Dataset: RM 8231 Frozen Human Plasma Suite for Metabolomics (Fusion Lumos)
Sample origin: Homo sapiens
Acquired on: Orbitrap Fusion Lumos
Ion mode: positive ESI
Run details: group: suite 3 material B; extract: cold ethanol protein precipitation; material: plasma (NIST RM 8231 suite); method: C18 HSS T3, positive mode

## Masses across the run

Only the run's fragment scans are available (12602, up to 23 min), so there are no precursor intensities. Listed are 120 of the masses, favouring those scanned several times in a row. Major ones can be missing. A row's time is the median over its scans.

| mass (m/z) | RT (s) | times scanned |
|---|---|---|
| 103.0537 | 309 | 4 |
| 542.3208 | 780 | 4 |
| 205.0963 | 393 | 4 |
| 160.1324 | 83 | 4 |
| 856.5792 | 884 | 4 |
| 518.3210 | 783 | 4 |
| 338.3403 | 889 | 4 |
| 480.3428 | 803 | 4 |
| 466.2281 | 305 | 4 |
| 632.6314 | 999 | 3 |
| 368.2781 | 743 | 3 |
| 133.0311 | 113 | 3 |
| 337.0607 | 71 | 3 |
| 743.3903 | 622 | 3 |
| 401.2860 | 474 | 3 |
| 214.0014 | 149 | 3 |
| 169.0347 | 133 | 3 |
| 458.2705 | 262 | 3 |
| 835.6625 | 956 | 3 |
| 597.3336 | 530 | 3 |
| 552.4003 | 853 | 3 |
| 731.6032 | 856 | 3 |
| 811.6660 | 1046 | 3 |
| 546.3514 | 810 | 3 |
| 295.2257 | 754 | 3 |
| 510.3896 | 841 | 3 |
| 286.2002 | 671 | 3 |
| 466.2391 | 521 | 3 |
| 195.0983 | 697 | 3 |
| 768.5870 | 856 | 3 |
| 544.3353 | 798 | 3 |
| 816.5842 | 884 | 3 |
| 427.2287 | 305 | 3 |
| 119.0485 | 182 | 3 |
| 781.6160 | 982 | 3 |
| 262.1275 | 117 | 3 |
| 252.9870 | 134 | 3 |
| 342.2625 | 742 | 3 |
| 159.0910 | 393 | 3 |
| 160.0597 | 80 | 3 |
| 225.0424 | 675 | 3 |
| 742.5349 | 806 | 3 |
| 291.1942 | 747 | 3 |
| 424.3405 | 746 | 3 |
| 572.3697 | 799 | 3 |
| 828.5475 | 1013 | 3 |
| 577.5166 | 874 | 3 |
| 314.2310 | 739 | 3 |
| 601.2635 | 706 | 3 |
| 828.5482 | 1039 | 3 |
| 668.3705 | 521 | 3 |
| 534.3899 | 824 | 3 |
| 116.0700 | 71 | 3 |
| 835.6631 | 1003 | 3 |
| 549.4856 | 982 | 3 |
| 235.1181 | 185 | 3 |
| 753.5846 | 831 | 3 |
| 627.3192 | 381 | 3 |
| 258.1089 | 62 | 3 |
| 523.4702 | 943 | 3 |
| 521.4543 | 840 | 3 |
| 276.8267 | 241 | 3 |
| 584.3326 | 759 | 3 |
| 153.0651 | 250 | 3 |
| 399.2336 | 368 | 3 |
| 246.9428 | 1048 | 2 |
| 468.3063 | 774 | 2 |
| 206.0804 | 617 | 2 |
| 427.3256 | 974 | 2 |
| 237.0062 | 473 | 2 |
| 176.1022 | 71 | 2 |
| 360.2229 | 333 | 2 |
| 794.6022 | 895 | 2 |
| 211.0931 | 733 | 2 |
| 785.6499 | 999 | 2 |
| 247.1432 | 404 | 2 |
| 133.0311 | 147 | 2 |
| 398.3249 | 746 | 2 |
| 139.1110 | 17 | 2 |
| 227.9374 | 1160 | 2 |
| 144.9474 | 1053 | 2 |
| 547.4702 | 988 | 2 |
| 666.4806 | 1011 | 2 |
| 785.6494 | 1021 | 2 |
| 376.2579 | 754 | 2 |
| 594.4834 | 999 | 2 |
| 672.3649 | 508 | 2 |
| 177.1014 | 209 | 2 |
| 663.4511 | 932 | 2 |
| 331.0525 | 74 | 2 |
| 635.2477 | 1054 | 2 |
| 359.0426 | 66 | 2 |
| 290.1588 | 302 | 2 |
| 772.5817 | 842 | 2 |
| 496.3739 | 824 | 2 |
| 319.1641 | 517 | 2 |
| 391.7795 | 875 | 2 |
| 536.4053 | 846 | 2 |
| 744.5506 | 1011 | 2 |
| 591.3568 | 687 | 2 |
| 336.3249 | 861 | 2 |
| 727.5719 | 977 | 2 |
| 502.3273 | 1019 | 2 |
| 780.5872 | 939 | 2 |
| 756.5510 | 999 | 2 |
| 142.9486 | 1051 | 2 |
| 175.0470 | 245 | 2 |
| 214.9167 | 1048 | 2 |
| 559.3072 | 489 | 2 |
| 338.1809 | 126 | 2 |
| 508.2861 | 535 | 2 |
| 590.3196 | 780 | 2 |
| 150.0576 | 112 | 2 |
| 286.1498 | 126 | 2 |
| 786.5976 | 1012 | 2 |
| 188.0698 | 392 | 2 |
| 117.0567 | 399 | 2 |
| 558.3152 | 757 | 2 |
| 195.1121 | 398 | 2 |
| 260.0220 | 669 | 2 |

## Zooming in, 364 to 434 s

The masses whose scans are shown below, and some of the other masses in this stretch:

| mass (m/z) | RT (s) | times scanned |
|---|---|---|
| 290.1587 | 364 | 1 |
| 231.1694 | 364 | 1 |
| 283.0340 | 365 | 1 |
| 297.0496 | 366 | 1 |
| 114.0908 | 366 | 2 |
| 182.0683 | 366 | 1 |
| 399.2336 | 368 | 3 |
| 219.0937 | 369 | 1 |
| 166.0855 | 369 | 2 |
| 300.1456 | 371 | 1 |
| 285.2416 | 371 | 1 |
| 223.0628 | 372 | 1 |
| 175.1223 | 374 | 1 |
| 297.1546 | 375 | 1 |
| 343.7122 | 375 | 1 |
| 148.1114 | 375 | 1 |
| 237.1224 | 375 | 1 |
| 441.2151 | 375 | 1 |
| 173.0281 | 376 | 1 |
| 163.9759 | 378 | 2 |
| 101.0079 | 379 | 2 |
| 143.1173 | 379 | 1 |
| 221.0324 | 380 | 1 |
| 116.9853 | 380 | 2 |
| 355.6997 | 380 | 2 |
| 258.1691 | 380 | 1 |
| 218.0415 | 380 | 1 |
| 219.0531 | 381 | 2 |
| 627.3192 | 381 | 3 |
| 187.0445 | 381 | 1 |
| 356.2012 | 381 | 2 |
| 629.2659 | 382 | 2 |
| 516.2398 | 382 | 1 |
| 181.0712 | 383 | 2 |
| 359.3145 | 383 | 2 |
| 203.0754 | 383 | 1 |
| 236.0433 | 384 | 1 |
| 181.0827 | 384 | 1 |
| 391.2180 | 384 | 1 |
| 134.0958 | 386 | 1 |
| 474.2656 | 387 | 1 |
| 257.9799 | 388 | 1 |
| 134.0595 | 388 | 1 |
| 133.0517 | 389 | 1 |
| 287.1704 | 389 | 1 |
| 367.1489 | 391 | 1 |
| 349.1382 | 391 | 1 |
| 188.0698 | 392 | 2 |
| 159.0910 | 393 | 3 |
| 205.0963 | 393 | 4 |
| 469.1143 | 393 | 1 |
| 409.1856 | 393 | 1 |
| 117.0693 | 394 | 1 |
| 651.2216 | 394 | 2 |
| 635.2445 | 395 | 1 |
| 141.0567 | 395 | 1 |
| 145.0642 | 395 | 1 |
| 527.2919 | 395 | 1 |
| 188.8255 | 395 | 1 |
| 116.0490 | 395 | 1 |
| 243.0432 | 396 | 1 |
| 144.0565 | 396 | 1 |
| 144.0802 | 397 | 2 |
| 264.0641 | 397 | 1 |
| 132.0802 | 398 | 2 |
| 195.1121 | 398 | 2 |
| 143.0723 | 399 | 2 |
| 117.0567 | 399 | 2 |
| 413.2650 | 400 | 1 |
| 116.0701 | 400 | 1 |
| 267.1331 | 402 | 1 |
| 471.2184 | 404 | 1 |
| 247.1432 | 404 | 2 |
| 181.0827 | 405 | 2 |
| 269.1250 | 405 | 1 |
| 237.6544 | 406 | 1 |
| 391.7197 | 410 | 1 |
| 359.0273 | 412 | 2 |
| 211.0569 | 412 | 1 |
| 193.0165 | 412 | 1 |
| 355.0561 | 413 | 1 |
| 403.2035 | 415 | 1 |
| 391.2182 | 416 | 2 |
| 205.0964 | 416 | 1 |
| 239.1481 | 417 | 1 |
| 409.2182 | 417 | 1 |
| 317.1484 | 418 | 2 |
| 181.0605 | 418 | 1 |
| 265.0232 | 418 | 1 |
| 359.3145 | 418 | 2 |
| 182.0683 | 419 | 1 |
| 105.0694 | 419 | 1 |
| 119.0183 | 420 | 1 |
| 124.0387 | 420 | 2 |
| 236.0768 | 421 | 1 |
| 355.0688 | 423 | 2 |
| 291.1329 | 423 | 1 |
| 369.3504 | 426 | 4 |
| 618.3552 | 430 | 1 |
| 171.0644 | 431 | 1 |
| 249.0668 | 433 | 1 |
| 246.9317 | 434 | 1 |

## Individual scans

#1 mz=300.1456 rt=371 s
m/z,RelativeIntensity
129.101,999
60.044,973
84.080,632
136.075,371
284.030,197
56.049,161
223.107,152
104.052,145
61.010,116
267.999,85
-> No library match. Formula candidates: C14H23ClN3O2+, score 0.20. Low-mass fragments fit 136.075 C8H10NO+, 129.101 C6H13N2O+, 84.080 C5H10N+, 60.044 C2H6NO+, 56.049 C3H6N+.

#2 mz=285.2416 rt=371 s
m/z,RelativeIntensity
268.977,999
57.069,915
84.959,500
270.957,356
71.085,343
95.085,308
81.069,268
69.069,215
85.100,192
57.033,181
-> The ion is C17H33O3+. Estimated probability 0.99.
Peak assignments:
- 57.033 C3H5O+
- 57.069 C4H9+
- 69.069 C5H9+
- 71.085 C5H11+
- 81.069 C6H9+
- 85.100 C6H13+
- 95.085 C7H11+ (C10H22O3 lost)

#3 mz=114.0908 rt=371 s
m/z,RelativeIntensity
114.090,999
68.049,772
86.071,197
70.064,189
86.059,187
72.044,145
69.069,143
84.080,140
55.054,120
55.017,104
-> C6H12NO+; most likely C6H11NO as [M+H]+. No structure assigned. Estimated probability 0.72.
Ranked candidates for C6H11NO [M+H]+:
- Caprolactam, OC1=NCCCCC1 33%
- 2-imino-4-methylpentanal, CC(C)CC(=N)C=O 5%
- 2-iminohexanal, CCCCC(=N)C=O 5%
- other 57%
Peak assignments:
- 55.017 C3H3O+ (C3H9N lost)
- 55.054 C4H7+ (C2H5NO lost)
- 68.049 C4H6N+ (C2H6O lost)
- 69.069 C5H9+ (CH3NO lost)
- 70.064 C4H8N+ (C2H4O lost)
- 72.044 C3H6NO+ (C3H6 lost)
- 84.080 C5H10N+ (CH2O lost)
- 86.059 C4H8NO+ (C2H4 lost)
- 114.090 precursor

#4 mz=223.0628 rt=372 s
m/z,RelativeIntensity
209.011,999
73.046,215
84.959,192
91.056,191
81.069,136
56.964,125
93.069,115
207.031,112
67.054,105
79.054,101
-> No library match. No confident formula. Low-mass fragments fit 93.069 C7H9+, 81.069 C6H9+, 79.054 C6H7+, 67.054 C5H7+.

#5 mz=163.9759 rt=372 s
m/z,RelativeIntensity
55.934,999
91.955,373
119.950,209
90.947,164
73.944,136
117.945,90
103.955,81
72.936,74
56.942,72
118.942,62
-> Likely inorganic or metal-containing ion. Estimated probability 0.80.

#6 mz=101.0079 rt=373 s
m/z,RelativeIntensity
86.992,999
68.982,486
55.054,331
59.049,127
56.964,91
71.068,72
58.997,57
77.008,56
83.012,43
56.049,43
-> Probably not a sample metabolite as such: magnesium adduct ion, MgC2H5O3+. Estimated probability 0.97.

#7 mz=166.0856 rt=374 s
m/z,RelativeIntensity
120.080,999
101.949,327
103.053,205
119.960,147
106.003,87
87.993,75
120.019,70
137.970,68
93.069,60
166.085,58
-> Tentatively Phenylalanine, NC(Cc1ccccc1)C(=O)O (C9H11NO2, [M+H]+). Estimated probability 0.60.
Ranked candidates for C9H11NO2 [M+H]+:
- Phenylalanine, NC(Cc1ccccc1)C(=O)O 60%
- other 40%
Peak assignments:
- 93.069 C7H9+ (C2H3NO2 lost)
- 103.053 C8H7+ (CH5NO2 lost)
- 120.080 C8H10N+ (CH2O2 lost)
- 166.085 precursor

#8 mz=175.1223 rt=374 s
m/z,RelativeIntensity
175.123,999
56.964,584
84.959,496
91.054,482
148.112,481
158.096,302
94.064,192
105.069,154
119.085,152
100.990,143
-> C11H15N2+; most likely C11H14N2 as [M+H]+. No structure assigned. Estimated probability 0.74.
Peak assignments:
- 91.054 C7H7+ (C4H8N2 lost)
- 94.064 C6H8N+ (C5H7N lost)
- 105.069 C8H9+ (C3H6N2 lost)
- 119.085 C9H11+ (C2H4N2 lost)
- 148.112 C10H14N+ (HCN lost)
- 158.096 C11H12N+ (NH3 lost)
- 175.123 precursor

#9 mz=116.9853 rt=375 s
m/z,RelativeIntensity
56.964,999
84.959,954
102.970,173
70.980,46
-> Likely inorganic or metal-containing ion. Estimated probability 0.80.

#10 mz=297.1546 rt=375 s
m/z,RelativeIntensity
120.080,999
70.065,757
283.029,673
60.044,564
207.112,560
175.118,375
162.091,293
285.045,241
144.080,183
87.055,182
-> [M+NH4]+ of C13H17N3O4; a weak lead is asparaginyl-phenylalanine, NC(=O)CC(N)C(=O)NC(Cc1ccccc1)C(=O)O or something close to it. This ion alone may not settle the call. Estimated probability 0.52.
Peak assignments:
- 60.044 C2H6NO+
- 70.065 C4H8N+
- 87.055 C3H7N2O+
- 120.080 C8H10N+ (C5H11N3O4 lost)
- 144.080 C10H10N+ (C3H11N3O4 lost)
- 162.091 C10H12NO+ (C3H9N3O3 lost)
- 175.118 C6H15N4O2+ (C7H6O2 lost)
- 207.112 C11H15N2O2+ (C2H6N2O2 lost)

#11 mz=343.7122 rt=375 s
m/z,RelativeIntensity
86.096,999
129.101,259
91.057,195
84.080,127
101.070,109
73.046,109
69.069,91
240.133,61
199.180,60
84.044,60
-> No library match. No confident formula. Low-mass fragments fit 129.101 C6H13N2O+, 101.070 C4H9N2O+, 86.096 C5H12N+, 84.080 C5H10N+, 84.044 C4H6NO+, 69.069 C5H9+.

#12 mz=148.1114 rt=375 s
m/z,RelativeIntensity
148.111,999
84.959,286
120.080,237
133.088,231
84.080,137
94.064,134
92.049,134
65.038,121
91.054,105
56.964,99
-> Ion formula probably C10H14N+. Estimated probability 0.89.
Peak assignments:
- 65.038 C5H5+ (C5H9N lost)
- 84.080 C5H10N+ (C5H4 lost)
- 91.054 C7H7+ (C3H7N lost)
- 92.049 C6H6N+ (C4H8 lost)
- 94.064 C6H8N+ (C4H6 lost)
- 120.080 C8H10N+ (C2H4 lost)
- 148.111 precursor

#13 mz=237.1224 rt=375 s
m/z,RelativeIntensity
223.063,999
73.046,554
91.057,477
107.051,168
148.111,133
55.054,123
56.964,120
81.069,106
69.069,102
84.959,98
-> Ion formula probably C12H17N2O3+. This ion alone may not settle the call. Much of the strong signal is not assigned to this ion.

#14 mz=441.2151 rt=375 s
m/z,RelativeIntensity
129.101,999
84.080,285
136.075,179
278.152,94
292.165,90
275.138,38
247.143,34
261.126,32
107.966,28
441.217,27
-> [M+H]+ of C20H32N4O5S; a weak lead is Tyr-Lys-Met, CSCCC(NC(=O)C(CCCCN)NC(=O)C(N)Cc1ccc(O)cc1)C(=O)O or something close to it. Estimated probability 0.64. Class: Polypeptides.
Peak assignments:
- 84.080 C5H10N+
- 129.101 C6H13N2O+
- 136.075 C8H10NO+
- 278.152 C19H20NO+
- 441.217 precursor

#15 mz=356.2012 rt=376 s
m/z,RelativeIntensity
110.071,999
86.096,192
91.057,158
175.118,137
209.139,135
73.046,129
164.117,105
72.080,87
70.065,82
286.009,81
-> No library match. Formula candidates: C13H30N3O8+, score 0.11. Low-mass fragments fit 164.117 C9H14N3+, 110.071 C5H8N3+, 86.096 C5H12N+, 72.080 C4H10N+, 70.065 C4H8N+.

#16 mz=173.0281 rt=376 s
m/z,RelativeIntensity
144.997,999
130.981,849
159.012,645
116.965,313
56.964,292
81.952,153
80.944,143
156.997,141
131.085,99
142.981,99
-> Likely inorganic or metal-containing ion. This scan alone may not settle the call. Estimated probability 0.78.

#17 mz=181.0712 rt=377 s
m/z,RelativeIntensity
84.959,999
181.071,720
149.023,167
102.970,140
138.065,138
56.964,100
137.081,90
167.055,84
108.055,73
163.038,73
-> The ion is C7H9N4O2+. This scan alone may not settle the call. Much of the strong signal is not assigned to this ion.

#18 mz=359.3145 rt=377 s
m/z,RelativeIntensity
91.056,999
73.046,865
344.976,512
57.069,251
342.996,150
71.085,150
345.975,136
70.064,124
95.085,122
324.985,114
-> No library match. No confident formula. Low-mass fragments fit 95.085 C7H11+, 71.085 C5H11+, 70.064 C4H8N+, 57.069 C4H9+.

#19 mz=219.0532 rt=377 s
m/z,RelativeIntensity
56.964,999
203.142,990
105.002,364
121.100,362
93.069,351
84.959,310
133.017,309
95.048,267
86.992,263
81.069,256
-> Probably not a sample metabolite as such: calcium adduct ion, CaC7H15O5+. This scan alone may not settle the call. Estimated probability 0.95.

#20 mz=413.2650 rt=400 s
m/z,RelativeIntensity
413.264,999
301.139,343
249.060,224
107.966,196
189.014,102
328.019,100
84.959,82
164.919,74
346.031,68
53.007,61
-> [M+Na]+ of C24H38O4; a weak lead is Dioctyl Phthalate, CCCCCCCCOC(=O)c1ccccc1C(=O)OCCCCCCCC or something close to it.

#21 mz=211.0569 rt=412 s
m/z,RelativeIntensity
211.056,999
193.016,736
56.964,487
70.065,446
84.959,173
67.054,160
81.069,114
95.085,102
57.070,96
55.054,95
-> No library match. No confident formula. Low-mass fragments fit 81.069 C6H9+, 67.054 C5H7+, 57.070 C4H9+, 55.054 C4H7+.

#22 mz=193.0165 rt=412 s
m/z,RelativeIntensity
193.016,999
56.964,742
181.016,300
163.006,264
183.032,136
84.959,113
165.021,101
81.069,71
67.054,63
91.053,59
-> Probably not a sample metabolite as such: calcium adduct ion, CaC8H9O3+. Estimated probability 0.66.

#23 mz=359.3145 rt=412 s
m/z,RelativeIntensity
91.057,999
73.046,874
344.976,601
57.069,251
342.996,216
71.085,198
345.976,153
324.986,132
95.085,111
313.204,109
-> The ion is C21H43O4+. Much of the strong signal is not assigned to this ion.

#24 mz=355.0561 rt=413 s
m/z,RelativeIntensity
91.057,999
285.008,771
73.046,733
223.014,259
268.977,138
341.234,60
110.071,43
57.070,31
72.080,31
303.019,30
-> Likely siloxane background ion. Estimated probability 0.95.

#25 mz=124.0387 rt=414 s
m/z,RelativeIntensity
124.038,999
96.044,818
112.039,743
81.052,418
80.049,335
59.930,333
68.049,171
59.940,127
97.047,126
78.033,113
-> C6H6NO2+; most likely C6H5NO2 as [M+H]+. No structure assigned. Estimated probability 0.79.
Peak assignments:
- 68.049 C4H6N+ (C2O2 lost)
- 78.033 C5H4N+ (CH2O2 lost)
- 80.049 C5H6N+ (CO2 lost)
- 96.044 C5H6NO+ (CO lost)
- 124.038 precursor

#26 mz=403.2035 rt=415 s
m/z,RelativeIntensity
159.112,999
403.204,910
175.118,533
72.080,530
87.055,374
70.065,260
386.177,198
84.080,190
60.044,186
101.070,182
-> C14H27N8O6+; most likely C14H26N8O6 as [M+H]+. No structure assigned. This scan alone may not settle the call. Estimated probability 0.90.
Ranked candidates for C14H26N8O6 [M+H]+:
- Asn-Asn-Arg, NC(=O)CC(N)C(=O)NC(CC(N)=O)C(=O)NC(CCCN=C(N)N)C(=O)O 37%
- other 63%
Peak assignments:
- 60.044 C2H6NO+
- 70.065 C4H8N+
- 72.080 C4H10N+
- 84.080 C5H10N+
- 87.055 C3H7N2O+
- 101.070 C4H9N2O+
- 159.112 C7H15N2O2+
- 175.118 C6H15N4O2+
- 403.204 precursor

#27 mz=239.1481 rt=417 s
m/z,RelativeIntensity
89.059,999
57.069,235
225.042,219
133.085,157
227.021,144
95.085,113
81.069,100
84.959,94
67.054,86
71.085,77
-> C10H23O6+; most likely C10H22O6 as [M+H]+. No structure assigned. Estimated probability 0.74.
Ranked candidates for C10H22O6 [M+H]+:
- pentaethylene glycol, OCCOCCOCCOCCOCCO 44%
- other 56%
Peak assignments:
- 57.069 C4H9+ (C6H14O6 lost)
- 67.054 C5H7+
- 71.085 C5H11+ (C5H12O6 lost)
- 81.069 C6H9+
- 89.059 C4H9O2+ (C6H14O4 lost)
- 95.085 C7H11+
- 133.085 C6H13O3+ (C4H10O3 lost)

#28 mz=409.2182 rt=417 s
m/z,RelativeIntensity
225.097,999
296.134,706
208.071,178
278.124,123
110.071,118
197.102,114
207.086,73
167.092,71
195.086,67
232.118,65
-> Ion formula probably C18H29N6O5+. Estimated probability 0.54.
Peak assignments:
- 110.071 C5H8N3+
- 167.092 C7H11N4O+
- 195.086 C8H11N4O2+
- 197.102 C8H13N4O2+
- 207.086 C9H11N4O2+
- 208.071 C9H10N3O3+
- 225.097 C9H13N4O3+ (C9H16N2O2 lost)
- 232.118 C11H14N5O+ (C7H15NO4 lost)
- 278.124 C14H18N2O4+•
- 296.134 C12H18N5O4+ (C6H11NO lost)

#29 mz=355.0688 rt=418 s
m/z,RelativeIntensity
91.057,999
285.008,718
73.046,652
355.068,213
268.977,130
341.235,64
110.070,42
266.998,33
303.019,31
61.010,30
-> Likely siloxane background ion. Estimated probability 0.95.

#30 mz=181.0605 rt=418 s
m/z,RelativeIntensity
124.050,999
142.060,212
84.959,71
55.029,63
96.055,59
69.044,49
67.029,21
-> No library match. No confident formula. Low-mass fragments fit 124.050 C5H6N3O+, 55.029 C2H3N2+.

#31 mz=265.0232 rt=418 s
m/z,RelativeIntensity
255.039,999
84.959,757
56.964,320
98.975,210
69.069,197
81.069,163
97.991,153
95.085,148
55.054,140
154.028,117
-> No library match. No confident formula. Low-mass fragments fit 55.054 C4H7+.

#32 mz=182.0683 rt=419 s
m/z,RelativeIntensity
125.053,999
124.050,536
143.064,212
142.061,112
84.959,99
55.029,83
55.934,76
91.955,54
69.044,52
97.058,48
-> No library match. No confident formula. Low-mass fragments fit 124.050 C5H6N3O+, 69.044 C3H5N2+, 55.029 C2H3N2+.

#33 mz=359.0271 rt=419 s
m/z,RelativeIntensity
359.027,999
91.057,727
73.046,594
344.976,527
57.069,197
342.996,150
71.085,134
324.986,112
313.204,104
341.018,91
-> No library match. No confident formula. Low-mass fragments fit 71.085 C5H11+, 57.069 C4H9+.

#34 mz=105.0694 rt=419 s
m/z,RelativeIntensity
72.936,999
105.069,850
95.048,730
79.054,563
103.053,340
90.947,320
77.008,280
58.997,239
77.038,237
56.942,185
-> Ion formula probably C8H9+.

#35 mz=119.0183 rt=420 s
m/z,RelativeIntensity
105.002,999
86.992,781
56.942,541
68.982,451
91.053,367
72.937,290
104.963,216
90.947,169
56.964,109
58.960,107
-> Probably not a sample metabolite as such: magnesium adduct ion, MgC2H7O4+. Estimated probability 0.87.

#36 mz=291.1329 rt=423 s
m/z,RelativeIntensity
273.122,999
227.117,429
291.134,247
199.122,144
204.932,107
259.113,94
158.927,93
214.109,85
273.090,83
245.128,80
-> C15H19N2O4+; most likely C15H18N2O4 as [M+H]+. No structure assigned. Estimated probability 0.90.
Peak assignments:
- 199.122 C13H15N2+ (C2H4O4 lost)
- 227.117 C14H15N2O+ (CH2O2 + H2O lost)
- 273.122 C15H17N2O3+ (H2O lost)
- 291.134 precursor

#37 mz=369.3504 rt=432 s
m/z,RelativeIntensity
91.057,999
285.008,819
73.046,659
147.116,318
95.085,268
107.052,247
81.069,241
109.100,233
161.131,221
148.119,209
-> The ion is C27H45+. This scan alone may not settle the call. Much of the strong signal is not assigned to this ion.

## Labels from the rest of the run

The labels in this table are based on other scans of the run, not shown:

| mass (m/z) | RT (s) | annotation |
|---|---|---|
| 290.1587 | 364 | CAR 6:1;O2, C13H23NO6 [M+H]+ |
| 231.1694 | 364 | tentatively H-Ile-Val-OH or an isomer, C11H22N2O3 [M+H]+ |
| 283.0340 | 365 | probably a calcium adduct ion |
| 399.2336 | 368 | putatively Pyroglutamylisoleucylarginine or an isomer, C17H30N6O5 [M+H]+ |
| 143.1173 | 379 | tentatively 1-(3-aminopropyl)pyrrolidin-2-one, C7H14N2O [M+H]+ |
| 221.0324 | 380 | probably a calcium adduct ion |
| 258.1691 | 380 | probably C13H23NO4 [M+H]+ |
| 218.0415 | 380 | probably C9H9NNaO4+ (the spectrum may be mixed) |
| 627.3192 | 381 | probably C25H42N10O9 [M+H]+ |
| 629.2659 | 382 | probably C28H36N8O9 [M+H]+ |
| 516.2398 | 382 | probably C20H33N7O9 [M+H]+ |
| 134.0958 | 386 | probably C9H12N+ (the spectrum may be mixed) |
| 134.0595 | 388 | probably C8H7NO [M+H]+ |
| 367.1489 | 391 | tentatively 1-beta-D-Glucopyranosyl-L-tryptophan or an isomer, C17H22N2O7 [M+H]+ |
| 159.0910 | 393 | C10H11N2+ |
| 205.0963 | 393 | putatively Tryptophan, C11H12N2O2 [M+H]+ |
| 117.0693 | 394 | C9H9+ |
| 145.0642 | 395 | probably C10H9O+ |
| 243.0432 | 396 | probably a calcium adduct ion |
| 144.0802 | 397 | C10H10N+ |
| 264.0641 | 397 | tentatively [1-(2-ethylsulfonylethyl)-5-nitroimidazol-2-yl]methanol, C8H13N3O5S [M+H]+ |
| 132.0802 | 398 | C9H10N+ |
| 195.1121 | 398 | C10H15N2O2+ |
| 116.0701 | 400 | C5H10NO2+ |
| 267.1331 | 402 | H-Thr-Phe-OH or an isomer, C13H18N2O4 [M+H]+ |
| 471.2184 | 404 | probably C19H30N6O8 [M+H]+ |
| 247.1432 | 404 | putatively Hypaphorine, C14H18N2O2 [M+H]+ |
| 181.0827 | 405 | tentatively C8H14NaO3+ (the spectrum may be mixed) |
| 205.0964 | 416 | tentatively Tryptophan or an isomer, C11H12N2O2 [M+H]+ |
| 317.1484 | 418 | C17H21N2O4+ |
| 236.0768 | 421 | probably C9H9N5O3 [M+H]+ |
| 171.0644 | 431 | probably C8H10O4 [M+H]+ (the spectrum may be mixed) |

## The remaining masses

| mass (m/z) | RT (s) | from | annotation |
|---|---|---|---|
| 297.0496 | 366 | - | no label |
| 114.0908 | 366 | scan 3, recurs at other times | probably C6H11NO [M+H]+ (perhaps background, or a peak's tail) |
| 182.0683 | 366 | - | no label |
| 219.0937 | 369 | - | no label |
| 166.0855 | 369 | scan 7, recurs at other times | tentatively Phenylalanine, C9H11NO2 [M+H]+ (perhaps background, or a peak's tail) |
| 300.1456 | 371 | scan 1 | no label |
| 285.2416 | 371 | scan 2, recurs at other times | C17H33O3+ (perhaps background, or a peak's tail) |
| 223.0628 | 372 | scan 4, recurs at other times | no label (perhaps background, or a peak's tail) |
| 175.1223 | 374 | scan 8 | probably C11H14N2 [M+H]+ |
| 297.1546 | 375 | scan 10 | tentatively asparaginyl-phenylalanine or an isomer, C13H17N3O4 [M+NH4]+ |
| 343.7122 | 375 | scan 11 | no label |
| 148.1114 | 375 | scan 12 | tentatively C10H14N+ |
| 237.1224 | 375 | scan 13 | tentatively C12H17N2O3+ (the spectrum may be mixed) |
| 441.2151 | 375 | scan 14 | tentatively Tyr-Lys-Met or an isomer, C20H32N4O5S [M+H]+ |
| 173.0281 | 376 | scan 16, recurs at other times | probably an inorganic or metal-containing ion (perhaps background, or a peak's tail) |
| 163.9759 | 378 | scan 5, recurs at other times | probably an inorganic or metal-containing ion (perhaps background, or a peak's tail) |
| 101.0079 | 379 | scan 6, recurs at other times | probably a magnesium adduct ion (perhaps background, or a peak's tail) |
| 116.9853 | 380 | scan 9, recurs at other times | probably an inorganic or metal-containing ion (perhaps background, or a peak's tail) |
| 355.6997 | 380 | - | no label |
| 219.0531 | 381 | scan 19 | probably a calcium adduct ion |
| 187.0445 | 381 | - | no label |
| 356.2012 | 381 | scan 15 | no label |
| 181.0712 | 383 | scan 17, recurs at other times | probably C7H9N4O2+ (the spectrum may be mixed) (perhaps background, or a peak's tail) |
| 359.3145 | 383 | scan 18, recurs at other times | no label (perhaps background, or a peak's tail) |
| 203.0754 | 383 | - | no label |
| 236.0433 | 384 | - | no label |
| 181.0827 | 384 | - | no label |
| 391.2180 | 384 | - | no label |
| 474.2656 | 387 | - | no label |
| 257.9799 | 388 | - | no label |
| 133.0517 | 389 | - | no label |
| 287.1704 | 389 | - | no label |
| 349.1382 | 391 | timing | probably [M+H-H2O]+ of the molecule that gives 367.1489 (tentatively 1-beta-D-Glucopyranosyl-L-tryptophan or an isomer) |
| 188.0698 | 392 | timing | probably [M+H-NH3]+ of the molecule that gives 205.0963 (putatively Tryptophan) |
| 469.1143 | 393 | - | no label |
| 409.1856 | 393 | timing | probably [2M+H]+ of the molecule that gives 205.0963 (putatively Tryptophan) |
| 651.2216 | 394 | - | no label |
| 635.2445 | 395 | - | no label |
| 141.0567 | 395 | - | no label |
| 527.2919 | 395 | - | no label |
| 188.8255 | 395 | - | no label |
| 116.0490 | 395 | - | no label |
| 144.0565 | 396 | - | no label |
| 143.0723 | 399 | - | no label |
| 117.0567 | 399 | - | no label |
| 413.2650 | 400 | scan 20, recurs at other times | tentatively Dioctyl Phthalate or an isomer, C24H38O4 [M+Na]+, usually a lab contaminant (perhaps background, or a peak's tail) |
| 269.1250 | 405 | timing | probably [M+Na]+ of the molecule that gives 247.1432 (putatively Hypaphorine) |
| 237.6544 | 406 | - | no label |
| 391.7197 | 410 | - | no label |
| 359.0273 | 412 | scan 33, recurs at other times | no label (perhaps background, or a peak's tail) |
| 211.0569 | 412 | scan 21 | no label |
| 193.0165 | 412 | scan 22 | probably a calcium adduct ion |
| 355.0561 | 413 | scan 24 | probably a siloxane background ion |
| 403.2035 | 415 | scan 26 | probably C14H26N8O6 [M+H]+ |
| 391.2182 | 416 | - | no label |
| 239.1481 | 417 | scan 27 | probably C10H22O6 [M+H]+ |
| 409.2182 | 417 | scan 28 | tentatively C18H29N6O5+ |
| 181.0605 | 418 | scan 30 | no label |
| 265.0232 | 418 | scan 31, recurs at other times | no label (perhaps background, or a peak's tail) |
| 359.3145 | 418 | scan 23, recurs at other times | probably C21H43O4+ (the spectrum may be mixed) (perhaps background, or a peak's tail) |
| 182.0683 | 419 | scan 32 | no label |
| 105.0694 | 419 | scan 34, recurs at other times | tentatively C8H9+ (perhaps background, or a peak's tail) |
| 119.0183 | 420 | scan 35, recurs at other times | probably a magnesium adduct ion (perhaps background, or a peak's tail) |
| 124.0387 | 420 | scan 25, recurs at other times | probably C6H5NO2 [M+H]+ (perhaps background, or a peak's tail) |
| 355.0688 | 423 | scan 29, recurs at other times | probably a siloxane background ion (perhaps background, or a peak's tail) |
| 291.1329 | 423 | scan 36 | probably C15H18N2O4 [M+H]+ |
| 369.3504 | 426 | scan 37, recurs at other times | probably C27H45+ (the spectrum may be mixed) (perhaps background, or a peak's tail) |
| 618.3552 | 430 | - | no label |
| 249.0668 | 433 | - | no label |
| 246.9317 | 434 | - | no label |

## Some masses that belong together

- At 391 s, 2 masses probably come from one molecule, tentatively 1-beta-D-Glucopyranosyl-L-tryptophan or an isomer (C17H22N2O7): 367.1489 [M+H]+ and 349.1382 [M+H-H2O]+.
- At 393 s, 3 masses probably come from one molecule, putatively Tryptophan (C11H12N2O2): 205.0963 [M+H]+, 409.1856 [2M+H]+ and 188.0698 [M+H-NH3]+.
- At 404 s, 2 masses probably come from one molecule, putatively Hypaphorine (C14H18N2O2): 247.1432 [M+H]+ and 269.1250 [M+Na]+.